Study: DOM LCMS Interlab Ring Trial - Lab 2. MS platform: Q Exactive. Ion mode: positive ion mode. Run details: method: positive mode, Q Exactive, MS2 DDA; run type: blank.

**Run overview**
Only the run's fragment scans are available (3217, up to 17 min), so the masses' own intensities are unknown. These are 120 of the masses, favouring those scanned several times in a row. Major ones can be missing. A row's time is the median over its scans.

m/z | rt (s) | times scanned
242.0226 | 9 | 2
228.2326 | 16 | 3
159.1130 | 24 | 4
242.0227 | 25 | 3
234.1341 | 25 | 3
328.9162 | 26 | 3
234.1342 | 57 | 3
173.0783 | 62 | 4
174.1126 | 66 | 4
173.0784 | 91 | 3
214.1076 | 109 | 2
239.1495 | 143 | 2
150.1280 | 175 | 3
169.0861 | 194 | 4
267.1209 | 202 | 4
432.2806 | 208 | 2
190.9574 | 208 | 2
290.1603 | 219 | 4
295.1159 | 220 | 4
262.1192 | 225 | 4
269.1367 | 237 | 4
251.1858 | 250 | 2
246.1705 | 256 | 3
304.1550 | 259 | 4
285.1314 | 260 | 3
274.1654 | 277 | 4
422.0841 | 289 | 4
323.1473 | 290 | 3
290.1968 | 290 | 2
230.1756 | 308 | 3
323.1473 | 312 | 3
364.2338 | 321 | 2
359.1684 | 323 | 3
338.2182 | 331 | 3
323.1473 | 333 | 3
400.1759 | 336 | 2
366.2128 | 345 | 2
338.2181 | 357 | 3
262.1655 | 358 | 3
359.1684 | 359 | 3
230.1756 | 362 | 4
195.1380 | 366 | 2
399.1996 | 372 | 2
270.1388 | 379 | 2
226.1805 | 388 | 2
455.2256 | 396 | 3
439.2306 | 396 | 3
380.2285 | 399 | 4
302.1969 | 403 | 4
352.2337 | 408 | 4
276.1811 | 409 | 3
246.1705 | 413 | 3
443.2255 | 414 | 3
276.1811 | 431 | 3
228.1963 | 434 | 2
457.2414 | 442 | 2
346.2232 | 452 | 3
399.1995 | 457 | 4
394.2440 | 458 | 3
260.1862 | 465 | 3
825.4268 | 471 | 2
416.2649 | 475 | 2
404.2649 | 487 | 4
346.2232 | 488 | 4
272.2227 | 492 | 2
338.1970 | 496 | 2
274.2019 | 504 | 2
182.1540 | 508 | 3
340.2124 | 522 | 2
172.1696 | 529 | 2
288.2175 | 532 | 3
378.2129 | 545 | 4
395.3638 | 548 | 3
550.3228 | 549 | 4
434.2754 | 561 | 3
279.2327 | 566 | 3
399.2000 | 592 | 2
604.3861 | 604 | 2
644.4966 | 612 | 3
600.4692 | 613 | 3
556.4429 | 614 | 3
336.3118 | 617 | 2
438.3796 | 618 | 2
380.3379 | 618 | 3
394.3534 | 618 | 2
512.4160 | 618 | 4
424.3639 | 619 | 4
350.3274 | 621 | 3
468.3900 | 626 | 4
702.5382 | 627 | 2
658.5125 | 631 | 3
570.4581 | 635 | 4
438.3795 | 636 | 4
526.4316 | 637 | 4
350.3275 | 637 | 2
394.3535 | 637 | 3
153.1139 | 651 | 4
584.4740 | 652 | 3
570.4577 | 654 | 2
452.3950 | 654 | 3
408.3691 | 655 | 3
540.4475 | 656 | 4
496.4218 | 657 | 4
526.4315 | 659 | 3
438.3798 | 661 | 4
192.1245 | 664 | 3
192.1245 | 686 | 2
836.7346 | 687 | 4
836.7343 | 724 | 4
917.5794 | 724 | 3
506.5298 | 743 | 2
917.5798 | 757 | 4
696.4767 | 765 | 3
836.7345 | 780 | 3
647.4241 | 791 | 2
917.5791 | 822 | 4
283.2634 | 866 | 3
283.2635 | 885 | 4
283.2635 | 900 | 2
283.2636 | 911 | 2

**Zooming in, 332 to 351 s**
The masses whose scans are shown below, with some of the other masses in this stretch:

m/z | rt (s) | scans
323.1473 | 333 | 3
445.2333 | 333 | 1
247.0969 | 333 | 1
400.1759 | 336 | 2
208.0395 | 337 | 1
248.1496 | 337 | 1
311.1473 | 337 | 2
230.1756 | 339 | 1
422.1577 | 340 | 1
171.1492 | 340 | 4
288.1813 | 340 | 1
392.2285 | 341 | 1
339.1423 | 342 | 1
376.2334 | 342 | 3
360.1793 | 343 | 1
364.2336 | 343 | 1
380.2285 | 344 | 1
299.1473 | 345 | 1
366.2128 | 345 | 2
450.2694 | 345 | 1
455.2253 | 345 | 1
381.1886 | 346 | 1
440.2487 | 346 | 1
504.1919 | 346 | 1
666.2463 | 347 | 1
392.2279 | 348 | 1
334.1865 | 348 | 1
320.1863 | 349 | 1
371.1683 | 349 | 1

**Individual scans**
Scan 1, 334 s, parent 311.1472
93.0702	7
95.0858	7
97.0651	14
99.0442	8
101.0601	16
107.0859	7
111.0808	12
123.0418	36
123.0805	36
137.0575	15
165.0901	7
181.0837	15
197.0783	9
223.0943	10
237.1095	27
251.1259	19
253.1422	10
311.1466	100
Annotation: Ion C14H24NaO6+, likely [M+Na]+ of C14H24O6; structure open. This ion alone may not settle the call. (p = 0.90).
Peak formulas, by exact mass: m/z 93.0702 C7H9+ | m/z 95.0858 C7H11+ | m/z 97.0651 C6H9O+ | m/z 99.0442 C5H7O2+ | m/z 101.0601 C5H9O2+ | m/z 107.0859 C8H11+ | m/z 111.0808 C7H11O+ | m/z 123.0418 C5H8NaO2+ | m/z 137.0575 C6H10NaO2+ | m/z 181.0837 C8H14NaO3+ | m/z 197.0783 C8H14NaO4+ | m/z 223.0943 C10H16NaO4+ (C4H8O2 lost) | m/z 237.1095 C11H18NaO4+ (C3H6O2 lost) | m/z 251.1259 C12H20NaO4+ (C2H4O2 lost) | m/z 253.1422 C12H22NaO4+ (C2H2O2 lost) | m/z 311.1466 C14H24NaO6+ (precursor)

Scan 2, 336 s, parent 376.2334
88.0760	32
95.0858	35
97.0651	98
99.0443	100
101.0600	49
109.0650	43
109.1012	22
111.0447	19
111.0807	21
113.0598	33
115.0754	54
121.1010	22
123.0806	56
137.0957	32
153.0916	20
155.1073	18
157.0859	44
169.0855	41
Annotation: Ion formula C18H34NO7+; adduct and structure open. (p = 0.98).
Peak formulas, by exact mass: m/z 95.0858 C7H11+ | m/z 97.0651 C6H9O+ | m/z 99.0443 C5H7O2+ | m/z 101.0600 C5H9O2+ | m/z 109.0650 C7H9O+ | m/z 109.1012 C8H13+ | m/z 111.0447 C6H7O2+ | m/z 111.0807 C7H11O+ | m/z 113.0598 C6H9O2+ | m/z 115.0754 C6H11O2+ | m/z 153.0916 C9H13O2+ | m/z 155.1073 C9H15O2+ | m/z 157.0859 C8H13O3+ | m/z 169.0855 C9H13O3+

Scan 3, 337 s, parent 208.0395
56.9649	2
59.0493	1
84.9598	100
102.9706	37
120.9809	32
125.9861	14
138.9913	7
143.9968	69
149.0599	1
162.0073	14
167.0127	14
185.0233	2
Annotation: Reads as calcium adduct ion (CaC7H10N3O2+). (p = 0.80)

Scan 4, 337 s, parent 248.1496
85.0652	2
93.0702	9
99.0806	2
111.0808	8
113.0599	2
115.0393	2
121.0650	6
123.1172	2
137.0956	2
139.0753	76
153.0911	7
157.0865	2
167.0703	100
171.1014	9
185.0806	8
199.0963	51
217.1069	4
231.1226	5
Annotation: Ion formula C11H22NO5+; adduct and structure open. (p = 1.00). Likely class: Keto acids and derivatives.
Peak formulas, by exact mass: m/z 93.0702 C7H9+ | m/z 111.0808 C7H11O+ | m/z 121.0650 C8H9O+ | m/z 139.0753 C8H11O2+ | m/z 153.0911 C9H13O2+ | m/z 167.0703 C9H11O3+ | m/z 171.1014 C9H15O3+ (C2H7NO2 lost) | m/z 185.0806 C9H13O4+ | m/z 199.0963 C10H15O4+ | m/z 217.1069 C10H17O5+ (CH5N lost) | m/z 231.1226 C11H19O5+ (NH3 lost)

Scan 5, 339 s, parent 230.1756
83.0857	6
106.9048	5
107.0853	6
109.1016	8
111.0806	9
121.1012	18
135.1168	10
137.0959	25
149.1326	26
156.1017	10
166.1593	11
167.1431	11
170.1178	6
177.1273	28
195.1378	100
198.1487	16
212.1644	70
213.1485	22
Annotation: Ion formula C12H24NO3+; adduct and structure open. (p = 1.00).
Peak formulas, by exact mass: m/z 83.0857 C6H11+ | m/z 107.0853 C8H11+ | m/z 109.1016 C8H13+ | m/z 111.0806 C7H11O+ | m/z 135.1168 C10H15+ | m/z 149.1326 C11H17+ | m/z 156.1017 C8H14NO2+ (C4H10O lost) | m/z 166.1593 C11H20N+ (CH2O2 + H2O lost) | m/z 167.1431 C11H19O+ (CH5NO2 lost) | m/z 170.1178 C9H16NO2+ (C3H8O lost) | m/z 177.1273 C12H17O+ (2 H2O + NH3 lost) | m/z 195.1378 C12H19O2+ (H2O + NH3 lost) | m/z 198.1487 C11H20NO2+ (CH4O lost) | m/z 212.1644 C12H22NO2+ (H2O lost) | m/z 213.1485 C12H21O3+ (NH3 lost)

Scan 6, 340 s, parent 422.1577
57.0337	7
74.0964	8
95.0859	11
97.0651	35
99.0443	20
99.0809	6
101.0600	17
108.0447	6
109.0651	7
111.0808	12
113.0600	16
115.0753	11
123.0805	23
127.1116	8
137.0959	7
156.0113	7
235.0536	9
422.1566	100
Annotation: Ion C22H25NNaO6+, likely [M+Na]+ of C22H25NO6; structure open. This ion alone may not settle the call. (p = 0.82).
Peak formulas, by exact mass: m/z 57.0337 C3H5O+ | m/z 74.0964 C4H12N+ | m/z 95.0859 C7H11+ | m/z 97.0651 C6H9O+ | m/z 99.0443 C5H7O2+ | m/z 99.0809 C6H11O+ | m/z 101.0600 C5H9O2+ | m/z 108.0447 C6H6NO+ | m/z 109.0651 C7H9O+ | m/z 111.0808 C7H11O+ | m/z 113.0600 C6H9O2+ | m/z 115.0753 C6H11O2+ | m/z 127.1116 C8H15O+ | m/z 422.1566 C22H25NNaO6+ (precursor)

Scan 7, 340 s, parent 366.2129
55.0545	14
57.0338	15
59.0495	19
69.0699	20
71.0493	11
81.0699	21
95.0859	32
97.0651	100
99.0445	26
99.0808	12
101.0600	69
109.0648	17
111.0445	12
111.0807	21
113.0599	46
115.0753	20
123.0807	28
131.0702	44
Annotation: Ion C16H32NO8+, likely [M+NH4]+ of C16H28O8; structure open. (p = 0.98).
Peak formulas, by exact mass: m/z 55.0545 C4H7+ | m/z 57.0338 C3H5O+ | m/z 59.0495 C3H7O+ | m/z 69.0699 C5H9+ | m/z 71.0493 C4H7O+ | m/z 81.0699 C6H9+ | m/z 95.0859 C7H11+ | m/z 97.0651 C6H9O+ | m/z 99.0445 C5H7O2+ | m/z 99.0808 C6H11O+ | m/z 101.0600 C5H9O2+ | m/z 109.0648 C7H9O+ | m/z 111.0445 C6H7O2+ | m/z 111.0807 C7H11O+ | m/z 113.0599 C6H9O2+ | m/z 115.0753 C6H11O2+ | m/z 131.0702 C6H11O3+

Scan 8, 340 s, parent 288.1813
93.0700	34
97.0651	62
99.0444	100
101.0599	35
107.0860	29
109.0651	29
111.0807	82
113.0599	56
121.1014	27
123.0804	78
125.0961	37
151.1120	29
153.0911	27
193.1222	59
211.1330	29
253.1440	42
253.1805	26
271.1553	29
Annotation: Ion formula C14H26NO5+; adduct and structure open. (p = 0.96).
Peak formulas, by exact mass: m/z 93.0700 C7H9+ | m/z 97.0651 C6H9O+ | m/z 99.0444 C5H7O2+ | m/z 101.0599 C5H9O2+ | m/z 107.0860 C8H11+ | m/z 109.0651 C7H9O+ | m/z 111.0807 C7H11O+ | m/z 113.0599 C6H9O2+ | m/z 125.0961 C8H13O+ | m/z 151.1120 C10H15O+ | m/z 153.0911 C9H13O2+ | m/z 193.1222 C12H17O2+ | m/z 211.1330 C12H19O3+ (C2H7NO2 lost) | m/z 253.1440 C14H21O4+ (H2O + NH3 lost) | m/z 271.1553 C14H23O5+ (NH3 lost)

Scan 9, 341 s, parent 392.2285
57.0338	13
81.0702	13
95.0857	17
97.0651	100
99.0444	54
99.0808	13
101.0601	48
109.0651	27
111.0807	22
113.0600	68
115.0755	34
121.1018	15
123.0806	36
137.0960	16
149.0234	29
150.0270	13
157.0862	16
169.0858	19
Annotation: Ion C18H34NO8+, likely [M+NH4]+ of C18H30O8; structure open. (p = 0.96).
Peak formulas, by exact mass: m/z 57.0338 C3H5O+ | m/z 81.0702 C6H9+ | m/z 95.0857 C7H11+ | m/z 97.0651 C6H9O+ | m/z 99.0444 C5H7O2+ | m/z 99.0808 C6H11O+ | m/z 101.0601 C5H9O2+ | m/z 109.0651 C7H9O+ | m/z 111.0807 C7H11O+ | m/z 113.0600 C6H9O2+ | m/z 115.0755 C6H11O2+ | m/z 149.0234 C8H5O3+ | m/z 157.0862 C8H13O3+ | m/z 169.0858 C9H13O3+
Chance of each structure for C18H30O8 [M+NH4]+: CC(OCC1CO1)C(OCC1CO1)C(OCC1CO1)C(C)OCC1CO1: 0.07 | C(OCC(COCC1CO1)C(COCC1CO1)COCC1CO1)C1CO1: 0.04 | something else: 0.89

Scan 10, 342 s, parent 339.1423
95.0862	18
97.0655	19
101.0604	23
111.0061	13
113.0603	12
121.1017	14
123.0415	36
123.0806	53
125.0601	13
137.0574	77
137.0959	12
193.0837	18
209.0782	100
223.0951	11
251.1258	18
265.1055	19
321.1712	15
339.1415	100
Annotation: Ion C15H24NaO7+, likely [M+Na]+ of C15H24O7; structure open. (p = 0.85).
Peak formulas, by exact mass: m/z 95.0862 C7H11+ | m/z 97.0655 C6H9O+ | m/z 101.0604 C5H9O2+ | m/z 111.0061 C3H4NaO3+ | m/z 113.0603 C6H9O2+ | m/z 123.0415 C5H8NaO2+ | m/z 125.0601 C7H9O2+ | m/z 137.0574 C6H10NaO2+ | m/z 193.0837 C9H14NaO3+ | m/z 209.0782 C9H14NaO4+ | m/z 223.0951 C10H16NaO4+ | m/z 251.1258 C12H20NaO4+ (C3H4O3 lost) | m/z 265.1055 C12H18NaO5+ (C3H6O2 lost) | m/z 339.1415 C15H24NaO7+ (precursor)

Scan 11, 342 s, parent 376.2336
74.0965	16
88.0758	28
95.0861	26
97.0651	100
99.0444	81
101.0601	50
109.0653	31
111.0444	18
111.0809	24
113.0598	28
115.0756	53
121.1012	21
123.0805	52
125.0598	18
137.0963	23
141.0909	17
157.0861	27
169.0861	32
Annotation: Ion formula C18H34NO7+; adduct and structure open. (p = 0.98).
Peak formulas, by exact mass: m/z 95.0861 C7H11+ | m/z 97.0651 C6H9O+ | m/z 99.0444 C5H7O2+ | m/z 101.0601 C5H9O2+ | m/z 109.0653 C7H9O+ | m/z 111.0444 C6H7O2+ | m/z 111.0809 C7H11O+ | m/z 113.0598 C6H9O2+ | m/z 115.0756 C6H11O2+ | m/z 125.0598 C7H9O2+ | m/z 141.0909 C8H13O2+ | m/z 157.0861 C8H13O3+ | m/z 169.0861 C9H13O3+

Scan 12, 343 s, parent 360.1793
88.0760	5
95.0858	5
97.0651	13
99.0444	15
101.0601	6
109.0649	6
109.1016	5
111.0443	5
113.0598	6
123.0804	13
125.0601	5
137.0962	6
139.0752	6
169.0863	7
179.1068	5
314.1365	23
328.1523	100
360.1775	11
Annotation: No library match. Formula: undetermined. Losses from the precursor: CH4O to 328.1523, C2H6O to 314.1365. Fragments with one fitting formula: 113.0598 C6H9O2+, 111.0443 C6H7O2+, 109.0649 C7H9O+, 101.0601 C5H9O2+, 99.0444 C5H7O2+, 97.0651 C6H9O+, 95.0858 C7H11+, 88.0760 C4H10NO+.

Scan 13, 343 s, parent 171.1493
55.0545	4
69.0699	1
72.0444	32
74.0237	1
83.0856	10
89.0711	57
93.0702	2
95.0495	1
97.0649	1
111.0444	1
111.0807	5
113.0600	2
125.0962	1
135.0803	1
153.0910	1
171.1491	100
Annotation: Ion C9H19N2O+, likely [M+H]+ of C9H18N2O; structure open. (p = 0.89).
Peak formulas, by exact mass: m/z 55.0545 C4H7+ | m/z 72.0444 C3H6NO+ (C6H13N lost) | m/z 83.0856 C6H11+ (C3H8N2O lost) | m/z 89.0711 C3H9N2O+ (C6H10 lost) | m/z 111.0807 C7H11O+ (C2H8N2 lost) | m/z 171.1491 C9H19N2O+ (precursor)
Chance of each structure for C9H18N2O [M+H]+: 3-Cyclohexyl-1,1-dimethylurea, CN(C)C(=O)NC1CCCCC1: 0.28 | something else: 0.72

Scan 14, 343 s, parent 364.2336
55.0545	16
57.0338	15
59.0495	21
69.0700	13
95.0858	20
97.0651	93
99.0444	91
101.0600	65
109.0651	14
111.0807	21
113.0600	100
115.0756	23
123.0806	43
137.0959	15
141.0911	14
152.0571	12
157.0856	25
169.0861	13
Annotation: Ion C17H34NO7+, likely [M+NH4]+ of C17H30O7; structure open. (p = 0.97).
Peak formulas, by exact mass: m/z 55.0545 C4H7+ | m/z 57.0338 C3H5O+ | m/z 59.0495 C3H7O+ | m/z 69.0700 C5H9+ | m/z 95.0858 C7H11+ | m/z 97.0651 C6H9O+ | m/z 99.0444 C5H7O2+ | m/z 101.0600 C5H9O2+ | m/z 109.0651 C7H9O+ | m/z 111.0807 C7H11O+ | m/z 113.0600 C6H9O2+ | m/z 115.0756 C6H11O2+ | m/z 141.0911 C8H13O2+ | m/z 157.0856 C8H13O3+ | m/z 169.0861 C9H13O3+

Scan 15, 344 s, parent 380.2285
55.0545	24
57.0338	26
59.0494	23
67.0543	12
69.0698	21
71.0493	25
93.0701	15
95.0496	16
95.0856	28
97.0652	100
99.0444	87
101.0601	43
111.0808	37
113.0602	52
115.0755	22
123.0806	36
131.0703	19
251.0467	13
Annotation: Ion C17H34NO8+, likely [M+NH4]+ of C17H30O8; structure open. (p = 0.96).
Peak formulas, by exact mass: m/z 55.0545 C4H7+ | m/z 57.0338 C3H5O+ | m/z 59.0494 C3H7O+ | m/z 67.0543 C5H7+ | m/z 69.0698 C5H9+ | m/z 71.0493 C4H7O+ | m/z 93.0701 C7H9+ | m/z 95.0496 C6H7O+ | m/z 95.0856 C7H11+ | m/z 97.0652 C6H9O+ | m/z 99.0444 C5H7O2+ | m/z 101.0601 C5H9O2+ | m/z 111.0808 C7H11O+ | m/z 113.0602 C6H9O2+ | m/z 115.0755 C6H11O2+ | m/z 131.0703 C6H11O3+

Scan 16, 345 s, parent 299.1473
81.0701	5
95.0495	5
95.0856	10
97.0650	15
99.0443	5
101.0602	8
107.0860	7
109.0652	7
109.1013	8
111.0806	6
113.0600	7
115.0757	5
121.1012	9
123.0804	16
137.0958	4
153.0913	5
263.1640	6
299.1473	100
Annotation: Ion formula probably C13H24NaO6+. This ion alone may not settle the call. (p = 0.61).
Peak formulas, by exact mass: m/z 81.0701 C6H9+ | m/z 95.0495 C6H7O+ | m/z 95.0856 C7H11+ | m/z 97.0650 C6H9O+ | m/z 99.0443 C5H7O2+ | m/z 101.0602 C5H9O2+ | m/z 107.0860 C8H11+ | m/z 109.0652 C7H9O+ | m/z 109.1013 C8H13+ | m/z 111.0806 C7H11O+ | m/z 113.0600 C6H9O2+ | m/z 115.0757 C6H11O2+ | m/z 153.0913 C9H13O2+ | m/z 299.1473 C13H24NaO6+ (precursor)

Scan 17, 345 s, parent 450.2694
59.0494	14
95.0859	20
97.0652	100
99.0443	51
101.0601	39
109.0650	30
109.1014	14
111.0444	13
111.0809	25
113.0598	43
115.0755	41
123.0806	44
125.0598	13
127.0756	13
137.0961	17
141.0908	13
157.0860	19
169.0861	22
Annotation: Ion C21H40NO9+, likely [M+NH4]+ of C21H36O9; structure open. (p = 0.97).
Peak formulas, by exact mass: m/z 59.0494 C3H7O+ | m/z 95.0859 C7H11+ | m/z 97.0652 C6H9O+ | m/z 99.0443 C5H7O2+ | m/z 101.0601 C5H9O2+ | m/z 109.0650 C7H9O+ | m/z 109.1014 C8H13+ | m/z 111.0444 C6H7O2+ | m/z 111.0809 C7H11O+ | m/z 113.0598 C6H9O2+ | m/z 115.0755 C6H11O2+ | m/z 125.0598 C7H9O2+ | m/z 127.0756 C7H11O2+ | m/z 141.0908 C8H13O2+ | m/z 157.0860 C8H13O3+ | m/z 169.0861 C9H13O3+

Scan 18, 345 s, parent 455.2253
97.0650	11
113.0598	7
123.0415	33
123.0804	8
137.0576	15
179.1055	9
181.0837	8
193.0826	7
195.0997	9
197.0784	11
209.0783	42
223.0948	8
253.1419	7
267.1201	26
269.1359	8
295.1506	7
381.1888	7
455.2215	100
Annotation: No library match. Formula: undetermined. Fragments with one fitting formula: 113.0598 C6H9O2+, 97.0650 C6H9O+.

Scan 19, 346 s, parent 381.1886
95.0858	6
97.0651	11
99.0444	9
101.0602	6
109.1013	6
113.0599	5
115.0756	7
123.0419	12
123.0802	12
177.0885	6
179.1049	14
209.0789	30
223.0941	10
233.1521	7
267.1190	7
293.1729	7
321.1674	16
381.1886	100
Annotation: Ion C18H30NaO7+, likely [M+Na]+ of C18H30O7; structure open. (p = 0.81).
Peak formulas, by exact mass: m/z 95.0858 C7H11+ | m/z 97.0651 C6H9O+ | m/z 99.0444 C5H7O2+ | m/z 101.0602 C5H9O2+ | m/z 109.1013 C8H13+ | m/z 113.0599 C6H9O2+ | m/z 115.0756 C6H11O2+ | m/z 123.0419 C5H8NaO2+ | m/z 177.0885 C9H14NaO2+ | m/z 179.1049 C9H16NaO2+ | m/z 209.0789 C9H14NaO4+ | m/z 223.0941 C10H16NaO4+ | m/z 233.1521 C13H22NaO2+ | m/z 293.1729 C15H26NaO4+ (C3H4O3 lost) | m/z 321.1674 C16H26NaO5+ (C2H4O2 lost) | m/z 381.1886 C18H30NaO7+ (precursor)

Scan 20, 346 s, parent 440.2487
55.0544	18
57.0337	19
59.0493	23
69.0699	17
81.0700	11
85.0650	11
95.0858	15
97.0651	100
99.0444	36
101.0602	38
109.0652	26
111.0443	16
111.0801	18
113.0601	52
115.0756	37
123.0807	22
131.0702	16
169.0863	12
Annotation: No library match. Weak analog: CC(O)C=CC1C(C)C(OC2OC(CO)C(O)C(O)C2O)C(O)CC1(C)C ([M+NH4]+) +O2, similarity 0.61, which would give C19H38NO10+. Formula candidates: C19H38NO10+, score 0.60. The first would be C19H34O10 as [M+NH4]+. Assuming C19H38NO10+: assigned ions: 169.0863 C9H13O3+, 131.0702 C6H11O3+, 115.0756 C6H11O2+, 113.0601 C6H9O2+, 111.0801 C7H11O+, 111.0443 C6H7O2+, 109.0652 C7H9O+, 101.0602 C5H9O2+, 99.0444 C5H7O2+, 97.0651 C6H9O+, 95.0858 C7H11+, 85.0650 C5H9O+, 81.0700 C6H9+, 69.0699 C5H9+, 59.0493 C3H7O+, 57.0337 C3H5O+, 55.0544 C4H7+.

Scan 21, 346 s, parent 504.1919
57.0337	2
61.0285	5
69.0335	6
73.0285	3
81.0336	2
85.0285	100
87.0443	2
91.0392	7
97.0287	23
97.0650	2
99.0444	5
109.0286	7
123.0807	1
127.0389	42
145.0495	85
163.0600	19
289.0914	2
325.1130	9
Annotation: Ion C18H34NO15+, likely [M+NH4]+ of C18H30O15; structure open. (p = 0.99). Likely class: Organooxygen compounds.
Peak formulas, by exact mass: m/z 61.0285 C2H5O2+ | m/z 69.0335 C4H5O+ | m/z 85.0285 C4H5O2+ | m/z 91.0392 C3H7O3+ | m/z 97.0287 C5H5O2+ | m/z 99.0444 C5H7O2+ | m/z 109.0286 C6H5O2+ | m/z 127.0389 C6H7O3+ | m/z 145.0495 C6H9O4+ | m/z 163.0600 C6H11O5+ | m/z 325.1130 C12H21O10+

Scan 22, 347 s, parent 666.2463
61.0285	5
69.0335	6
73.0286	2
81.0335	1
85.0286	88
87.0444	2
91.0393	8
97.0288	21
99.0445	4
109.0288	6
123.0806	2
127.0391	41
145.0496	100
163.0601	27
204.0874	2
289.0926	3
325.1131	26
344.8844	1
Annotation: Ion C24H44NO20+, likely [M+NH4]+ of C24H40O20; structure open. (p = 0.98). Likely class: Organooxygen compounds.
Peak formulas, by exact mass: m/z 61.0285 C2H5O2+ | m/z 69.0335 C4H5O+ | m/z 85.0286 C4H5O2+ | m/z 91.0393 C3H7O3+ | m/z 97.0288 C5H5O2+ | m/z 109.0288 C6H5O2+ | m/z 127.0391 C6H7O3+ | m/z 145.0496 C6H9O4+ | m/z 163.0601 C6H11O5+ | m/z 325.1131 C12H21O10+
Chance of each structure for C24H40O20 [M+NH4]+: Cyclotetraglucose, OCC1OC2OCC3OC(OC4C(O)C(CO)OC(OCC5OC(OC(C1O)C2O)C(O)C(O)C5O)C4O)C(O)C(O)C3O: 0.07 | OC1C2COC3OC(COC4OC(COC5OC(COC(O2)C(O)C1O)C(O)C(O)C5O)C(O)C(O)C4O)C(O)C(O)C3O: 0.05 | something else: 0.88

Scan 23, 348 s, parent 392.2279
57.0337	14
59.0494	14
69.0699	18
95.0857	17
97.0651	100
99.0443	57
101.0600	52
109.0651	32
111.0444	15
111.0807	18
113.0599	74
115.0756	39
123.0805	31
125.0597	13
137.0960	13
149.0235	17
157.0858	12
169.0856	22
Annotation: Ion C18H34NO8+, likely [M+NH4]+ of C18H30O8; structure open. (p = 0.96).
Peak formulas, by exact mass: m/z 57.0337 C3H5O+ | m/z 59.0494 C3H7O+ | m/z 69.0699 C5H9+ | m/z 95.0857 C7H11+ | m/z 97.0651 C6H9O+ | m/z 99.0443 C5H7O2+ | m/z 101.0600 C5H9O2+ | m/z 109.0651 C7H9O+ | m/z 111.0444 C6H7O2+ | m/z 111.0807 C7H11O+ | m/z 113.0599 C6H9O2+ | m/z 115.0756 C6H11O2+ | m/z 125.0597 C7H9O2+ | m/z 149.0235 C8H5O3+ | m/z 157.0858 C8H13O3+ | m/z 169.0856 C9H13O3+
Chance of each structure for C18H30O8 [M+NH4]+: CC(OCC1CO1)C(OCC1CO1)C(OCC1CO1)C(C)OCC1CO1: 0.07 | C(OCC(COCC1CO1)C(COCC1CO1)COCC1CO1)C1CO1: 0.04 | something else: 0.89

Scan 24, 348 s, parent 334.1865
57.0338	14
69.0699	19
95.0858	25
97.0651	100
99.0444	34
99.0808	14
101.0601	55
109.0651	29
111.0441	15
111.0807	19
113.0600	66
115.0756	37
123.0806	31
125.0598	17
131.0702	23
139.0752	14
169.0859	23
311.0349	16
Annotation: Ion C15H28NO7+, likely [M+NH4]+ of C15H24O7; structure open. (p = 0.90).
Peak formulas, by exact mass: m/z 57.0338 C3H5O+ | m/z 69.0699 C5H9+ | m/z 95.0858 C7H11+ | m/z 97.0651 C6H9O+ | m/z 99.0444 C5H7O2+ | m/z 99.0808 C6H11O+ | m/z 101.0601 C5H9O2+ | m/z 109.0651 C7H9O+ | m/z 111.0441 C6H7O2+ | m/z 111.0807 C7H11O+ | m/z 113.0600 C6H9O2+ | m/z 115.0756 C6H11O2+ | m/z 125.0598 C7H9O2+ | m/z 131.0702 C6H11O3+ | m/z 139.0752 C8H11O2+ | m/z 169.0859 C9H13O3+

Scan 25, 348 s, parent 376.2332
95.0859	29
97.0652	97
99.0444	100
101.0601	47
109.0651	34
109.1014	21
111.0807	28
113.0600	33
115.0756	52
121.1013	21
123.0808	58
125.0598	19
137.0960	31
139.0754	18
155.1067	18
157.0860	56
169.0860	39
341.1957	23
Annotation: Ion C18H34NO7+, likely [M+NH4]+ of C18H30O7; structure open. (p = 0.95).
Peak formulas, by exact mass: m/z 95.0859 C7H11+ | m/z 97.0652 C6H9O+ | m/z 99.0444 C5H7O2+ | m/z 101.0601 C5H9O2+ | m/z 109.0651 C7H9O+ | m/z 109.1014 C8H13+ | m/z 111.0807 C7H11O+ | m/z 113.0600 C6H9O2+ | m/z 115.0756 C6H11O2+ | m/z 125.0598 C7H9O2+ | m/z 139.0754 C8H11O2+ | m/z 155.1067 C9H15O2+ | m/z 157.0860 C8H13O3+ | m/z 169.0860 C9H13O3+ | m/z 341.1957 C18H29O6+ (H2O + NH3 lost)

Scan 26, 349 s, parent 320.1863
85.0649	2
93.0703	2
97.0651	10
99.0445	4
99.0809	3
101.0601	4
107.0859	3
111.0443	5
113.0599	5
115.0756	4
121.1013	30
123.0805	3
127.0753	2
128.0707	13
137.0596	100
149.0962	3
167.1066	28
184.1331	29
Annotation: Ion formula C18H26NO4+; adduct and structure open. (p = 1.00). Likely class: Phenols.
Peak formulas, by exact mass: m/z 97.0651 C6H9O+ | m/z 99.0445 C5H7O2+ | m/z 101.0601 C5H9O2+ | m/z 111.0443 C6H7O2+ | m/z 113.0599 C6H9O2+ | m/z 115.0756 C6H11O2+ | m/z 128.0707 C6H10NO2+ | m/z 137.0596 C8H9O2+ | m/z 167.1066 C10H15O2+ | m/z 184.1331 C10H18NO2+

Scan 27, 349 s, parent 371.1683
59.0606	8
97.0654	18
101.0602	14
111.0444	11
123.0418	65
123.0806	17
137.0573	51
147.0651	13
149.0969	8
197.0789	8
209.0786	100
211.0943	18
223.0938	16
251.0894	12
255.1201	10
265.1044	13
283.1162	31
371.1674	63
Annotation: Appears at about the same time as scan 7, and the two masses fit one molecule, C16H28O8, as [M+NH4]+ there and [M+Na]+ here. The ion is then C16H28NaO8+.
Peak formulas, by exact mass: m/z 97.0654 C6H9O+ | m/z 101.0602 C5H9O2+ | m/z 111.0444 C6H7O2+ | m/z 123.0418 C5H8NaO2+ | m/z 137.0573 C6H10NaO2+ | m/z 147.0651 C6H11O4+ | m/z 149.0969 C10H13O+ | m/z 197.0789 C8H14NaO4+ | m/z 209.0786 C9H14NaO4+ | m/z 211.0943 C9H16NaO4+ | m/z 223.0938 C10H16NaO4+ | m/z 251.0894 C11H16NaO5+ | m/z 255.1201 C11H20NaO5+ | m/z 265.1044 C12H18NaO5+ | m/z 283.1162 C12H20NaO6+ (C4H8O2 lost) | m/z 371.1674 C16H28NaO8+ (precursor)

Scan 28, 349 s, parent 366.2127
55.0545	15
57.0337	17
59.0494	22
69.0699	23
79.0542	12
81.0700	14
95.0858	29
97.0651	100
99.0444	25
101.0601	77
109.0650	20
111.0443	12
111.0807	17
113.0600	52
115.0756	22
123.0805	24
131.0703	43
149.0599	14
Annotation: Ion C16H32NO8+, likely [M+NH4]+ of C16H28O8; structure open. (p = 0.98).
Peak formulas, by exact mass: m/z 55.0545 C4H7+ | m/z 57.0337 C3H5O+ | m/z 59.0494 C3H7O+ | m/z 69.0699 C5H9+ | m/z 79.0542 C6H7+ | m/z 81.0700 C6H9+ | m/z 95.0858 C7H11+ | m/z 97.0651 C6H9O+ | m/z 99.0444 C5H7O2+ | m/z 101.0601 C5H9O2+ | m/z 109.0650 C7H9O+ | m/z 111.0443 C6H7O2+ | m/z 111.0807 C7H11O+ | m/z 113.0600 C6H9O2+ | m/z 115.0756 C6H11O2+ | m/z 131.0703 C6H11O3+ | m/z 149.0599 C9H9O2+

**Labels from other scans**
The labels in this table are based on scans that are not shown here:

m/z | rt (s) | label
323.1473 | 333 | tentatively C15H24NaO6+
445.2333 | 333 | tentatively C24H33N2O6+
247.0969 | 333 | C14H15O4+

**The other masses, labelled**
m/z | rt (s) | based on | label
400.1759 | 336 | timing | probably [M+H]+ of the molecule that gives 422.1577 (C22H25NO6)
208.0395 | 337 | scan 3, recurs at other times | probably a calcium adduct ion (perhaps background, or a peak's tail)
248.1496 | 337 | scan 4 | C11H22NO5+
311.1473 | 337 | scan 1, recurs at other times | probably C14H24O6 [M+Na]+ (perhaps background, or a peak's tail)
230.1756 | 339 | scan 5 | C12H24NO3+
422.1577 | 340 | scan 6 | probably C22H25NO6 [M+Na]+
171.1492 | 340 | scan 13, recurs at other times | probably C9H18N2O [M+H]+ (perhaps background, or a peak's tail)
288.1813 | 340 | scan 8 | C14H26NO5+
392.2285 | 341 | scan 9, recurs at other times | probably C18H30O8 [M+NH4]+ (perhaps background, or a peak's tail)
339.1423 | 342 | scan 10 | probably C15H24O7 [M+Na]+
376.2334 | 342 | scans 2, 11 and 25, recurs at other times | probably C18H30O7 [M+NH4]+ (perhaps background, or a peak's tail)
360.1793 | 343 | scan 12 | unlabelled
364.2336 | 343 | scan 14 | probably C17H30O7 [M+NH4]+
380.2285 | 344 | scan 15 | probably C17H30O8 [M+NH4]+
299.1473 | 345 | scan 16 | tentatively C13H24NaO6+
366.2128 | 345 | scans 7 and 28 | probably C16H28O8 [M+NH4]+
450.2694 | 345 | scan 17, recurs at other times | probably C21H36O9 [M+NH4]+ (perhaps background, or a peak's tail)
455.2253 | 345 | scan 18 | unlabelled
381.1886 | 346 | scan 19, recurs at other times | probably C18H30O7 [M+Na]+ (perhaps background, or a peak's tail)
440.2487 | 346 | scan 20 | unlabelled
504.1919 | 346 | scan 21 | probably C18H30O15 [M+NH4]+
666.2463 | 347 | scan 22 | probably C24H40O20 [M+NH4]+
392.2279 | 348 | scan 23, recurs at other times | probably C18H30O8 [M+NH4]+ (perhaps background, or a peak's tail)
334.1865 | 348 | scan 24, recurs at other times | probably C15H24O7 [M+NH4]+ (perhaps background, or a peak's tail)
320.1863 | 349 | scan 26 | C18H26NO4+
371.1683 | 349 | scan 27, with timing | probably [M+Na]+ of the molecule that gives 366.2128 (C16H28O8)

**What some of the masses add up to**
- At 340 s, 2 masses probably come from one molecule, C22H25NO6: 422.1577 [M+Na]+ and 400.1759 [M+H]+.
- At 345 s, 2 masses probably come from one molecule, C16H28O8: 366.2128 [M+NH4]+ and 371.1683 [M+Na]+.